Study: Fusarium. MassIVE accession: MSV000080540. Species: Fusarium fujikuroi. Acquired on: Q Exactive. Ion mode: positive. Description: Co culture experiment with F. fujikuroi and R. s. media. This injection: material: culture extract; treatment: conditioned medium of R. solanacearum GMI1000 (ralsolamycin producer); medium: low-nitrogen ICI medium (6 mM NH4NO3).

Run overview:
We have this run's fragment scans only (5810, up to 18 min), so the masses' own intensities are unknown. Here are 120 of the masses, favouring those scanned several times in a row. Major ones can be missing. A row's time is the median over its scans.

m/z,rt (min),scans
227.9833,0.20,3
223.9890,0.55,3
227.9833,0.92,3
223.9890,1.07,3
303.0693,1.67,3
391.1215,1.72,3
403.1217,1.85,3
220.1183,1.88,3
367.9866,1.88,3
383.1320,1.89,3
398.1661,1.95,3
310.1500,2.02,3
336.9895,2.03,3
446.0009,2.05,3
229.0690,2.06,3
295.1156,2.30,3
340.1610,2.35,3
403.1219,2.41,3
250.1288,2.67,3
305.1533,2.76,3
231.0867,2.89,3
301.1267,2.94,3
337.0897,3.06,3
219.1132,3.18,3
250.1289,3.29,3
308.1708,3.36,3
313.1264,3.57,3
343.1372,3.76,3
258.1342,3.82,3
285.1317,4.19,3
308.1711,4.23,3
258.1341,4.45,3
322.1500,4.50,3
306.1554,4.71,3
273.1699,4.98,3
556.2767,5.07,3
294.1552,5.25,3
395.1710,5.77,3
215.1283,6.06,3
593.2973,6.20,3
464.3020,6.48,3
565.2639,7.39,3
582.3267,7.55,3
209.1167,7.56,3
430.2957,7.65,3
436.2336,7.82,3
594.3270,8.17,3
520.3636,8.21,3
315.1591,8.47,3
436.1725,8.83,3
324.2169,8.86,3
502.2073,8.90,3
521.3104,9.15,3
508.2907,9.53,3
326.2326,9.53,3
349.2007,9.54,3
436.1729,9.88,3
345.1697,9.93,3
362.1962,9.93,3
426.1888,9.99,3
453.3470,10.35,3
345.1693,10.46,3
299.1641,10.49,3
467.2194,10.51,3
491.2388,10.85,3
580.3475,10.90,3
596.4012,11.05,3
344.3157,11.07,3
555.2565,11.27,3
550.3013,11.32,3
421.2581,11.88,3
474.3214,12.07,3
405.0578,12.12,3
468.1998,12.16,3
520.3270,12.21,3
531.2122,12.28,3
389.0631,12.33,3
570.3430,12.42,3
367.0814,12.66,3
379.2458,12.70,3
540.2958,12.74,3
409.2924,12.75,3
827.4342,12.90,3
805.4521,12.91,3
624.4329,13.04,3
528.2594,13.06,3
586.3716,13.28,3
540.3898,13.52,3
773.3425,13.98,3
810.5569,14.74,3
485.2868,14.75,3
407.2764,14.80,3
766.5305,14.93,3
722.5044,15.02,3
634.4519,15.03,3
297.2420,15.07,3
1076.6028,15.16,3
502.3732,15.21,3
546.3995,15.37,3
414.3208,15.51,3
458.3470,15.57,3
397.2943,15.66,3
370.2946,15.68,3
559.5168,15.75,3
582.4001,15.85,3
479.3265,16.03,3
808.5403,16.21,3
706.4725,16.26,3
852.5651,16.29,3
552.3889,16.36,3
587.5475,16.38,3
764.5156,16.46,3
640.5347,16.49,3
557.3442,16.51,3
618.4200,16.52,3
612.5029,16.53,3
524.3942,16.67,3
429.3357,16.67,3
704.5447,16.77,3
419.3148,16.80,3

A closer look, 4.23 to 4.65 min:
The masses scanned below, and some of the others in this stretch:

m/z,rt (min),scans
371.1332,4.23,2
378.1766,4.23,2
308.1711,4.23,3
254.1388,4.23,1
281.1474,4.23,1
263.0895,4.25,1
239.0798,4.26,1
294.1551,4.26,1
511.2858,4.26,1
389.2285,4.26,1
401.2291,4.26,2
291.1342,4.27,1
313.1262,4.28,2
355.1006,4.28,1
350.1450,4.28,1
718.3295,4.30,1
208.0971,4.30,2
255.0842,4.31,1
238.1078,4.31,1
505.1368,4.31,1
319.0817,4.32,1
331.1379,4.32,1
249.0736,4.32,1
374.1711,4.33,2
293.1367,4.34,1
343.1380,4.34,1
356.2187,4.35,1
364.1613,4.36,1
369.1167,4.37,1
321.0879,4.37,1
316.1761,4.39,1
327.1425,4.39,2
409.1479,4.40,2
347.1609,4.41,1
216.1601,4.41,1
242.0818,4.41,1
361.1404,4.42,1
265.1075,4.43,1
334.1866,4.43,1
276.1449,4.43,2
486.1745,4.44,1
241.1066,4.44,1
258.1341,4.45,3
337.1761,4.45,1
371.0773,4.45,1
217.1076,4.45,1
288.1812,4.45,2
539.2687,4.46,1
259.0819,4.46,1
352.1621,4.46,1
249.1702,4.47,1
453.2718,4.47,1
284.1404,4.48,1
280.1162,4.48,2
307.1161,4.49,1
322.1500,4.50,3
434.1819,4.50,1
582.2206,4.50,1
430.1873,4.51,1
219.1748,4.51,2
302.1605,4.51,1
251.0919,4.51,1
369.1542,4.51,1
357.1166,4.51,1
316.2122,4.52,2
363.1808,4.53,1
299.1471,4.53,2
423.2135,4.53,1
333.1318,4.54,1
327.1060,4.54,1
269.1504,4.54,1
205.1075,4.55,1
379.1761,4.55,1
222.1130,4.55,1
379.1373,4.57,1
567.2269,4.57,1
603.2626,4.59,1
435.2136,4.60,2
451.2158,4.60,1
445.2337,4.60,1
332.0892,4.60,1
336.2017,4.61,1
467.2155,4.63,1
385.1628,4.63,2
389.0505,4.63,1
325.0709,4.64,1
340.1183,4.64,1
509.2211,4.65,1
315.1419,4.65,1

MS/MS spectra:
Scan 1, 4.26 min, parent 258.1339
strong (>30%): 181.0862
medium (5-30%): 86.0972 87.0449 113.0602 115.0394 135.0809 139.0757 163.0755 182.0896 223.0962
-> C12H20NO5+; most likely C12H16O5 as [M+NH4]+. No structure assigned. (p = 0.95).
Fragment ions: 87.0449: C4H7O2+ | 113.0602: C6H9O2+ | 115.0394: C5H7O3+ | 139.0757: C8H11O2+ | 163.0755: C10H11O2+ | 181.0862: C10H13O3+ loss of C2H7NO2 | 223.0962: C12H15O4+ loss of H2O + NH3

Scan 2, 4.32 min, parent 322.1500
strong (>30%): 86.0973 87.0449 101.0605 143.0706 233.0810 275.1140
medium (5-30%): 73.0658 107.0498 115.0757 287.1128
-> Mass differences fit H2O + NH3 to 287.1128. Small ions: 115.0757 C6H11O2+, 107.0498 C7H7O+, 101.0605 C5H9O2+, 87.0449 C4H7O2+, 86.0973 C5H12N+, 73.0658 C4H9O+. Often a marker: 86.0973 (leucine or isoleucine immonium); isomers are possible.

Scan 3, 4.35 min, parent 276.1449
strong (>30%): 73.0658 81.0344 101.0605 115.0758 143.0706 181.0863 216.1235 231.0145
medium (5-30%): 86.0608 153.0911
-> Tentative composition C12H22NO6+. Another ion of the same compound would help confirm this. (p = 0.57).
Fragment ions: 73.0658: C4H9O+ | 81.0344: C5H5O+ | 86.0608: C4H8NO+ | 101.0605: C5H9O2+ | 115.0758: C6H11O2+ | 143.0706: C7H11O3+ | 153.0911: C9H13O2+ | 181.0863: C10H13O3+ | 216.1235: C10H18NO4+ loss of C2H4O2

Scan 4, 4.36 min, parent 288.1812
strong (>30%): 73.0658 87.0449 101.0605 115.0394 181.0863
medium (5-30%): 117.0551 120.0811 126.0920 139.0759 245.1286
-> Small ions: 126.0920 C7H12NO+, 117.0551 C5H9O3+, 115.0394 C5H7O3+, 101.0605 C5H9O2+, 87.0449 C4H7O2+, 73.0658 C4H9O+. Tentative formulas, best first: C14H26NO5+ 0.35.

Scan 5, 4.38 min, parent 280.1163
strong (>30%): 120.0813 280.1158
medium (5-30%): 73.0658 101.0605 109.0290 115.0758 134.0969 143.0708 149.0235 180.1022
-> Small ions: 143.0708 C7H11O3+, 134.0969 C9H12N+, 120.0813 C8H10N+, 115.0758 C6H11O2+, 109.0290 C6H5O2+, 101.0605 C5H9O2+, 73.0658 C4H9O+. Often a marker: 120.0813 (phenylalanine immonium); isomers are possible. Tentative formulas, best first: C14H18NO5+ 0.26.

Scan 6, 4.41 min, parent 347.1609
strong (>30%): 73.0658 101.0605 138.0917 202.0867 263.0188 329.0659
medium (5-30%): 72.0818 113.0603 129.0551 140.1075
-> Small ions: 140.1075 C8H14NO+, 129.0551 C6H9O3+, 113.0603 C6H9O2+, 101.0605 C5H9O2+, 73.0658 C4H9O+, 72.0818 C4H10N+.

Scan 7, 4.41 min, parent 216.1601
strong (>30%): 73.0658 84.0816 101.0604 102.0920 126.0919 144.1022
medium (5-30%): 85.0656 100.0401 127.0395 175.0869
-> C11H22NO3+; most likely C11H21NO3 as [M+H]+. No structure assigned. (p = 0.76).
Fragment ions: 73.0658: C4H9O+ | 84.0816: C5H10N+ | 85.0656: C5H9O+ | 100.0401: C4H6NO2+ | 101.0604: C5H9O2+ | 102.0920: C5H12NO+ | 126.0919: C7H12NO+ loss of C4H10O2 | 144.1022: C7H14NO2+ loss of C4H8O

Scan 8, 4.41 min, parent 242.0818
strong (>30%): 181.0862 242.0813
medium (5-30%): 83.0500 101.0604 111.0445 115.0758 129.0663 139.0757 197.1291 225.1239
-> Small ions: 101.0604 C5H9O2+, 83.0500 C5H7O+.

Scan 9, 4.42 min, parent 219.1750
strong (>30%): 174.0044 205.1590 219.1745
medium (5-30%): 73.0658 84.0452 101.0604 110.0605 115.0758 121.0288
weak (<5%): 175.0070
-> Tentative composition C15H23O+. A better scan would help confirm this.

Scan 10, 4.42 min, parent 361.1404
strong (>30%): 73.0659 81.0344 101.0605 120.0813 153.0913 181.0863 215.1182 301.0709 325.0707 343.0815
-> Tentative composition C18H21N2O6+. This spectrum alone may not be enough to confirm it. (p = 0.68).
Fragment ions: 73.0659: C4H9O+ | 81.0344: C5H5O+ | 101.0605: C5H9O2+ | 120.0813: C8H10N+ | 153.0913: C9H13O2+ | 181.0863: C10H13O3+ | 215.1182: C13H15N2O+ | 301.0709: C16H13O6+ loss of C2H8N2

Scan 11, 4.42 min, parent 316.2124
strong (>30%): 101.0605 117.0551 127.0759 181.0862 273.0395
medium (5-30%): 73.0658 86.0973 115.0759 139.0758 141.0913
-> Small ions: 127.0759 C7H11O2+, 117.0551 C5H9O3+, 115.0759 C6H11O2+, 101.0605 C5H9O2+, 86.0973 C5H12N+, 73.0658 C4H9O+. Often a marker: 86.0973 (leucine or isoleucine immonium); isomers are possible. Tentative formulas, best first: C16H30NO5+ 0.42.

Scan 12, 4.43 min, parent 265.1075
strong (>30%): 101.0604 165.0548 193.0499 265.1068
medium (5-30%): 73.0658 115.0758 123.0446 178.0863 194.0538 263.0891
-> Tentative composition C14H17O5+. (p = 0.65).
Fragment ions: 73.0658: C4H9O+ | 101.0604: C5H9O2+ | 115.0758: C6H11O2+ | 123.0446: C7H7O2+ | 165.0548: C9H9O3+ | 193.0499: C10H9O4+ loss of C4H8O | 265.1068: C14H17O5+ (precursor)

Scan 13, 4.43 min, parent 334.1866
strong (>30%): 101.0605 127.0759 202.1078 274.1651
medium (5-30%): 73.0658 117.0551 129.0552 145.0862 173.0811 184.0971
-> Tentative composition C15H28NO7+. (p = 0.56).
Fragment ions: 73.0658: C4H9O+ | 101.0605: C5H9O2+ | 117.0551: C5H9O3+ | 127.0759: C7H11O2+ | 129.0552: C6H9O3+ | 145.0862: C7H13O3+ | 173.0811: C8H13O4+ | 184.0971: C9H14NO3+ | 202.1078: C9H16NO4+ | 274.1651: C13H24NO5+ loss of C2H4O2

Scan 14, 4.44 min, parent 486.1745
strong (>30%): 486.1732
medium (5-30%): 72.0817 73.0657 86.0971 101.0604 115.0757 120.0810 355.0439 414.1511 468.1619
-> Small ions: 120.0810 C8H10N+, 101.0604 C5H9O2+, 86.0971 C5H12N+, 73.0657 C4H9O+, 72.0817 C4H10N+. Often a marker: 120.0810 (phenylalanine immonium), 86.0971 (leucine or isoleucine immonium); isomers are possible. Tentative formulas, best first: C23H29NNaO9+ 0.34.

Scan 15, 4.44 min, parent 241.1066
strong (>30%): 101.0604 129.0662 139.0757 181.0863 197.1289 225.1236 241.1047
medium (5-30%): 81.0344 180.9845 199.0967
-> C12H17O5+; most likely C12H16O5 as [M+H]+. No structure assigned. (p = 0.85).
Fragment ions: 81.0344: C5H5O+ | 101.0604: C5H9O2+ | 139.0757: C8H11O2+ | 181.0863: C10H13O3+ loss of C2H4O2 | 199.0967: C10H15O4+ loss of C2H2O

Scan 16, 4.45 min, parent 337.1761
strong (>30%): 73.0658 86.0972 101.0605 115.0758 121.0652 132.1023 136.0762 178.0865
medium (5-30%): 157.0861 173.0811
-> Small ions: 136.0762 C8H10NO+, 132.1023 C6H14NO2+, 115.0758 C6H11O2+, 101.0605 C5H9O2+, 86.0972 C5H12N+, 73.0658 C4H9O+. Often a marker: 136.0762 (tyrosine immonium), 86.0972 (leucine or isoleucine immonium); isomers are possible. Tentative formulas, best first: C17H25N2O5+ 0.46.

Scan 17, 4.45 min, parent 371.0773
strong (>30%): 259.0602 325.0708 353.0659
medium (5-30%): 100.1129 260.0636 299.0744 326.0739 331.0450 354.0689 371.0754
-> Small ions: 100.1129 C6H14N+. Tentative formulas, best first: C16H15F3N2O3P+ 0.69. If right, neutral C16H14F3N2O3P, [M+H]+.

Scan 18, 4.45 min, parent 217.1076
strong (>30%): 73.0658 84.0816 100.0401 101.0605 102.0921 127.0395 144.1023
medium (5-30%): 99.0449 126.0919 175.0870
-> Small ions: 127.0395 C6H7O3+, 126.0919 C7H12NO+, 101.0605 C5H9O2+, 99.0449 C5H7O2+, 84.0816 C5H10N+, 73.0658 C4H9O+. Often a marker: 84.0816 (lysine or pipecolate immonium); isomers are possible.

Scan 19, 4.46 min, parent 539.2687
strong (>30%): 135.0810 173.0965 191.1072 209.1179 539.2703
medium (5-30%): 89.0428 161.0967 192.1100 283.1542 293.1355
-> Unknown.

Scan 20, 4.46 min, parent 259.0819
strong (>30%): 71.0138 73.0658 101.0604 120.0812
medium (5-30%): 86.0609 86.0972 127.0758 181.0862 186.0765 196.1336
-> Small ions: 127.0758 C7H11O2+, 120.0812 C8H10N+, 101.0604 C5H9O2+, 86.0609 C4H8NO+, 73.0658 C4H9O+, 71.0138 C3H3O2+. Often a marker: 120.0812 (phenylalanine immonium); isomers are possible. Tentative formulas, best first: C12H11N4O3+ 0.24.

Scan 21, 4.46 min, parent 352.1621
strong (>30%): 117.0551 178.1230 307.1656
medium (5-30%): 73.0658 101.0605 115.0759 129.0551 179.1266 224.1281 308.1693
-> Small ions: 129.0551 C6H9O3+, 117.0551 C5H9O3+, 115.0759 C6H11O2+, 101.0605 C5H9O2+, 73.0658 C4H9O+.

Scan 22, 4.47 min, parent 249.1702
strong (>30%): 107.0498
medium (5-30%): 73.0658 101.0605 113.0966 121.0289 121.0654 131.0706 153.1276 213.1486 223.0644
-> Tentative formulas, best first: C12H25O5+ 0.52. If right, neutral C12H24O5, [M+H]+. Assuming C12H25O5+: assigned product ions: 213.1486 C12H21O3+, 153.1276 C10H17O+, 131.0706 C6H11O3+, 113.0966 C7H13O+, 107.0498 C7H7O+, 101.0605 C5H9O2+, 73.0658 C4H9O+.

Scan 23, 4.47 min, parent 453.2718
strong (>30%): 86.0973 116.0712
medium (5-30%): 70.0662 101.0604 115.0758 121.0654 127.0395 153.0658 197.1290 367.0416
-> C22H37N4O6+; most likely C22H36N4O6 as [M+H]+. No structure assigned. (p = 0.76).
Fragment ions: 70.0662: C4H8N+ | 86.0973: C5H12N+ | 101.0604: C5H9O2+ | 115.0758: C6H11O2+ | 116.0712: C5H10NO2+ | 127.0395: C6H7O3+ | 153.0658: C7H9N2O2+ | 197.1290: C10H17N2O2+

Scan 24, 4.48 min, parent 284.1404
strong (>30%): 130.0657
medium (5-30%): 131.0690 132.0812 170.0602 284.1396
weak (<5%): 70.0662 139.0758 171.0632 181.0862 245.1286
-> Neutral formula C16H17N3O2 ([M+H]+); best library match cyclo(L-Trp-L-Pro), SMILES C1CC2C(=O)NC(Cc3c[nH]c4ccccc34)C(=O)N2C1.
Fragment ions: 130.0657: C9H8N+ indolylmethyl (quinolinium) | 132.0812: C9H10N+ (*Cc1c[nH]c2ccccc12) | 170.0602: C11H8NO+ | 284.1396: C16H18N3O2+ (precursor)

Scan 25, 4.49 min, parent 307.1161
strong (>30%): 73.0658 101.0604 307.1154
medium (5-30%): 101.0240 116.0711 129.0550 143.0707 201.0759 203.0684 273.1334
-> Small ions: 143.0707 C7H11O3+, 116.0711 C5H10NO2+, 101.0604 C5H9O2+, 101.0240 C4H5O3+, 73.0658 C4H9O+.

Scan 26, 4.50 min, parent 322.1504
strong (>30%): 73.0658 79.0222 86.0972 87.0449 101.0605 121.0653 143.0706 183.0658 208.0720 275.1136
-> Small ions: 101.0605 C5H9O2+, 87.0449 C4H7O2+, 86.0972 C5H12N+, 73.0658 C4H9O+. Often a marker: 86.0972 (leucine or isoleucine immonium); isomers are possible. Tentative formulas, best first: C13H24NO8+ 0.17.

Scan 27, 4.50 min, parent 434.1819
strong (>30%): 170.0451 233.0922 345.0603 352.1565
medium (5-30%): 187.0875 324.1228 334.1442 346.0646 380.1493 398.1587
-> Unknown.

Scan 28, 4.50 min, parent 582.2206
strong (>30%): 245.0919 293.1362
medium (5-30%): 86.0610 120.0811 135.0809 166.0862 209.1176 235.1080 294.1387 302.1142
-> Small ions: 120.0811 C8H10N+, 86.0610 C4H8NO+. Often a marker: 120.0811 (phenylalanine immonium); isomers are possible.

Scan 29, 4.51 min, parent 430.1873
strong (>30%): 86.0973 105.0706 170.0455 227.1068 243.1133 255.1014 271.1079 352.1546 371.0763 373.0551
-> Tentative composition C23H28NO7+. A better scan would help confirm this. (p = 0.68).
Fragment ions: 86.0973: C5H12N+ | 105.0706: C8H9+ | 170.0455: C7H8NO4+ | 227.1068: C15H15O2+ | 255.1014: C16H15O3+ | 352.1546: C21H22NO4+ loss of C2H6O3

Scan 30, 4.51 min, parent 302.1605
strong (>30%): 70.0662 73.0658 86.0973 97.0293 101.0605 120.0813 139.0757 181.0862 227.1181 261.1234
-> Small ions: 120.0813 C8H10N+, 101.0605 C5H9O2+, 97.0293 C5H5O2+, 86.0973 C5H12N+, 73.0658 C4H9O+, 70.0662 C4H8N+. Often a marker: 120.0813 (phenylalanine immonium), 86.0973 (leucine or isoleucine immonium), 70.0662 (proline immonium); isomers are possible.

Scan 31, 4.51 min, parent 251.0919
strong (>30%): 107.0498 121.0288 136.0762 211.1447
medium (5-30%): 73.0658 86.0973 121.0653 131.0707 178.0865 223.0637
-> Small ions: 131.0707 C6H11O3+, 107.0498 C7H7O+, 86.0973 C5H12N+, 73.0658 C4H9O+. Often a marker: 86.0973 (leucine or isoleucine immonium); isomers are possible.

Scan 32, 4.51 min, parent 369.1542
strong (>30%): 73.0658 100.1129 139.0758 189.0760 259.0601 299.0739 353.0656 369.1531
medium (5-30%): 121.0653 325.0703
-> Small ions: 100.1129 C6H14N+, 73.0658 C4H9O+.

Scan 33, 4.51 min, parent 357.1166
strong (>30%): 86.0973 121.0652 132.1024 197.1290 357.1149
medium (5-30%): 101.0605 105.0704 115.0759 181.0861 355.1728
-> Mass differences fit C6H8O6 to 181.0861. Small ions: 132.1024 C6H14NO2+, 115.0759 C6H11O2+, 105.0704 C8H9+, 101.0605 C5H9O2+, 86.0973 C5H12N+. Often a marker: 86.0973 (leucine or isoleucine immonium); isomers are possible.

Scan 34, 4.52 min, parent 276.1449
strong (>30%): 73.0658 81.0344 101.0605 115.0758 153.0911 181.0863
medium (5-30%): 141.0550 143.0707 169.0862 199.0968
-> Mass differences fit C8H13NO5 to 73.0658. Tentative formulas, best first: C12H22NO6+ 0.51. Assuming C12H22NO6+: peaks explained: 199.0968 C10H15O4+, 181.0863 C10H13O3+, 169.0862 C9H13O3+, 153.0911 C9H13O2+, 143.0707 C7H11O3+, 141.0550 C7H9O3+, 115.0758 C6H11O2+, 101.0605 C5H9O2+, 81.0344 C5H5O+, 73.0658 C4H9O+.

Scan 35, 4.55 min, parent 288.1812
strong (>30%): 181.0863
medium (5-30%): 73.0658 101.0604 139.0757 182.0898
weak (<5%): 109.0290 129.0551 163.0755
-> Small ions: 101.0604 C5H9O2+, 73.0658 C4H9O+. Tentative formulas, best first: C14H26NO5+ 0.17.

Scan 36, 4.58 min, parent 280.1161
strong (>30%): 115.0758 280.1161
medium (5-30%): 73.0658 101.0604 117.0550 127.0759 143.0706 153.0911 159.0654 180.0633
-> Small ions: 127.0759 C7H11O2+, 117.0550 C5H9O3+, 115.0758 C6H11O2+, 101.0604 C5H9O2+, 73.0658 C4H9O+.

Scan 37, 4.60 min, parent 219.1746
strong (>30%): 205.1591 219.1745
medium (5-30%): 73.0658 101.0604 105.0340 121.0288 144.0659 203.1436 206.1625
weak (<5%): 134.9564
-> Tentative composition C15H23O+. A better scan would help confirm this. (p = 0.81).
Fragment ions: 73.0658: C4H9O+ | 105.0340: C7H5O+ | 203.1436: C14H19O+ loss of CH4 | 205.1591: C14H21O+ loss of CH2 | 219.1745: C15H23O+ (precursor)

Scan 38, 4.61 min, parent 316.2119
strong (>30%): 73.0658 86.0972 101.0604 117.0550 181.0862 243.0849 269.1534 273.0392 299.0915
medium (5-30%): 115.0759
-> Small ions: 117.0550 C5H9O3+, 115.0759 C6H11O2+, 101.0604 C5H9O2+, 86.0972 C5H12N+, 73.0658 C4H9O+. Often a marker: 86.0972 (leucine or isoleucine immonium); isomers are possible.

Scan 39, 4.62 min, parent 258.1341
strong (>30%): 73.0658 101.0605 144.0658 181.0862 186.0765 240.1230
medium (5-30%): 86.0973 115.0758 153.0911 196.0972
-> Tentative composition C12H20NO5+. A better scan would help confirm this. (p = 0.56).
Fragment ions: 73.0658: C4H9O+ | 86.0973: C5H12N+ | 101.0605: C5H9O2+ | 115.0758: C6H11O2+ | 144.0658: C6H10NO3+ | 153.0911: C9H13O2+ | 181.0862: C10H13O3+ loss of C2H7NO2 | 186.0765: C8H12NO4+ loss of C4H8O | 196.0972: C10H14NO3+ loss of C2H6O2 | 240.1230: C12H18NO4+ loss of H2O

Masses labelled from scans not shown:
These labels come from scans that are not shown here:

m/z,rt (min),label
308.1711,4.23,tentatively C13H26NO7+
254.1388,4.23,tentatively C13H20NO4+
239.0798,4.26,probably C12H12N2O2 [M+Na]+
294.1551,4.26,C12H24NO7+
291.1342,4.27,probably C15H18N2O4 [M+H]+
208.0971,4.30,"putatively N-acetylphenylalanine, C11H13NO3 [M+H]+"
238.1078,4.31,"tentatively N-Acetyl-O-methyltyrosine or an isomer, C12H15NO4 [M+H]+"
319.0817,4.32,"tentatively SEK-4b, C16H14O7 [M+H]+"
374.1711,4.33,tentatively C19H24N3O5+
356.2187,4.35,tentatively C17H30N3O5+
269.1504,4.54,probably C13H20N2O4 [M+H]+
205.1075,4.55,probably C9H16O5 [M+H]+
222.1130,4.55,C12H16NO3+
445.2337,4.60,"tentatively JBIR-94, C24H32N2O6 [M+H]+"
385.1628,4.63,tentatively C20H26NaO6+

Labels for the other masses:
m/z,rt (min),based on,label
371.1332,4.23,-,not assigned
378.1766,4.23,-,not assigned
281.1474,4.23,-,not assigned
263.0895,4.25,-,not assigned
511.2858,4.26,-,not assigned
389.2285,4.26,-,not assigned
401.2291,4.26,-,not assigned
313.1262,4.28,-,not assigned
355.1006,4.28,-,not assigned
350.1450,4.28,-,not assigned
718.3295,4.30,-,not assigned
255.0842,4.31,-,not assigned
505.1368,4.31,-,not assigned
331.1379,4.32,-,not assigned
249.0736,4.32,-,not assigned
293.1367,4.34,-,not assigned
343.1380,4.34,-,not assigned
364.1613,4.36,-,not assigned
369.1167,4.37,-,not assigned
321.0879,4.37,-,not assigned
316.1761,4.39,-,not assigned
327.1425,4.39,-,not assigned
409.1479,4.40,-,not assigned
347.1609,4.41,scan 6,not assigned
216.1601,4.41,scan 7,probably C11H21NO3 [M+H]+
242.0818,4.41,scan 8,not assigned
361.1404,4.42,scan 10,tentatively C18H21N2O6+
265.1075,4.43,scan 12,tentatively C14H17O5+
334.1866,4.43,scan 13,tentatively C15H28NO7+
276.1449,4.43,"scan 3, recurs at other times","tentatively C12H22NO6+ (perhaps background, or a peak's tail)"
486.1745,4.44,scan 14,not assigned
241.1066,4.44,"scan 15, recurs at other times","probably C12H16O5 [M+H]+ (perhaps background, or a peak's tail)"
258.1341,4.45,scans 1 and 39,probably C12H16O5 [M+NH4]+
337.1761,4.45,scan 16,not assigned
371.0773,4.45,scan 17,not assigned
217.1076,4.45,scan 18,not assigned
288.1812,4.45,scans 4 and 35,not assigned
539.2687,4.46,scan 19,not assigned
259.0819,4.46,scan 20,not assigned
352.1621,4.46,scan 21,not assigned
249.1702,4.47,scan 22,not assigned
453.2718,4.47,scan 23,probably C22H36N4O6 [M+H]+
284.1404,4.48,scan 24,"putatively cyclo(L-Trp-L-Pro), C16H17N3O2 [M+H]+"
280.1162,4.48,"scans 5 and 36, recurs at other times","not assigned (perhaps background, or a peak's tail)"
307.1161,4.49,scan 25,not assigned
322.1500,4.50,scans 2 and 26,not assigned
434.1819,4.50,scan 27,not assigned
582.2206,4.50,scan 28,not assigned
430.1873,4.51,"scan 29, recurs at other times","tentatively C23H28NO7+ (perhaps background, or a peak's tail)"
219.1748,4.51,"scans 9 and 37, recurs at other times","tentatively C15H23O+ (perhaps background, or a peak's tail)"
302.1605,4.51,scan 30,not assigned
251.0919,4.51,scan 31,not assigned
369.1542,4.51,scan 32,not assigned
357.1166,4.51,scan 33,not assigned
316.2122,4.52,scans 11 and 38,not assigned
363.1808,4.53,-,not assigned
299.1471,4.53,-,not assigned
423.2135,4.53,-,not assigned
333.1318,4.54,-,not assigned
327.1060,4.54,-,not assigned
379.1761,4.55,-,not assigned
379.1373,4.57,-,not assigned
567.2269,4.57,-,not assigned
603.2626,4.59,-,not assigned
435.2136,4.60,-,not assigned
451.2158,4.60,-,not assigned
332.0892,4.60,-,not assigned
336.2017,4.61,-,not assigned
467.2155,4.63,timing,probably [M+Na]+ of the molecule that gives 445.2337 (tentatively JBIR-94)
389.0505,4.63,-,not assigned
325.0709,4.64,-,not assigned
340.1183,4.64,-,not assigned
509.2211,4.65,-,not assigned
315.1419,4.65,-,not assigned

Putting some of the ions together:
- At 4.60 min, 2 masses probably come from one molecule, tentatively JBIR-94 (C24H32N2O6): 445.2337 [M+H]+ and 467.2155 [M+Na]+.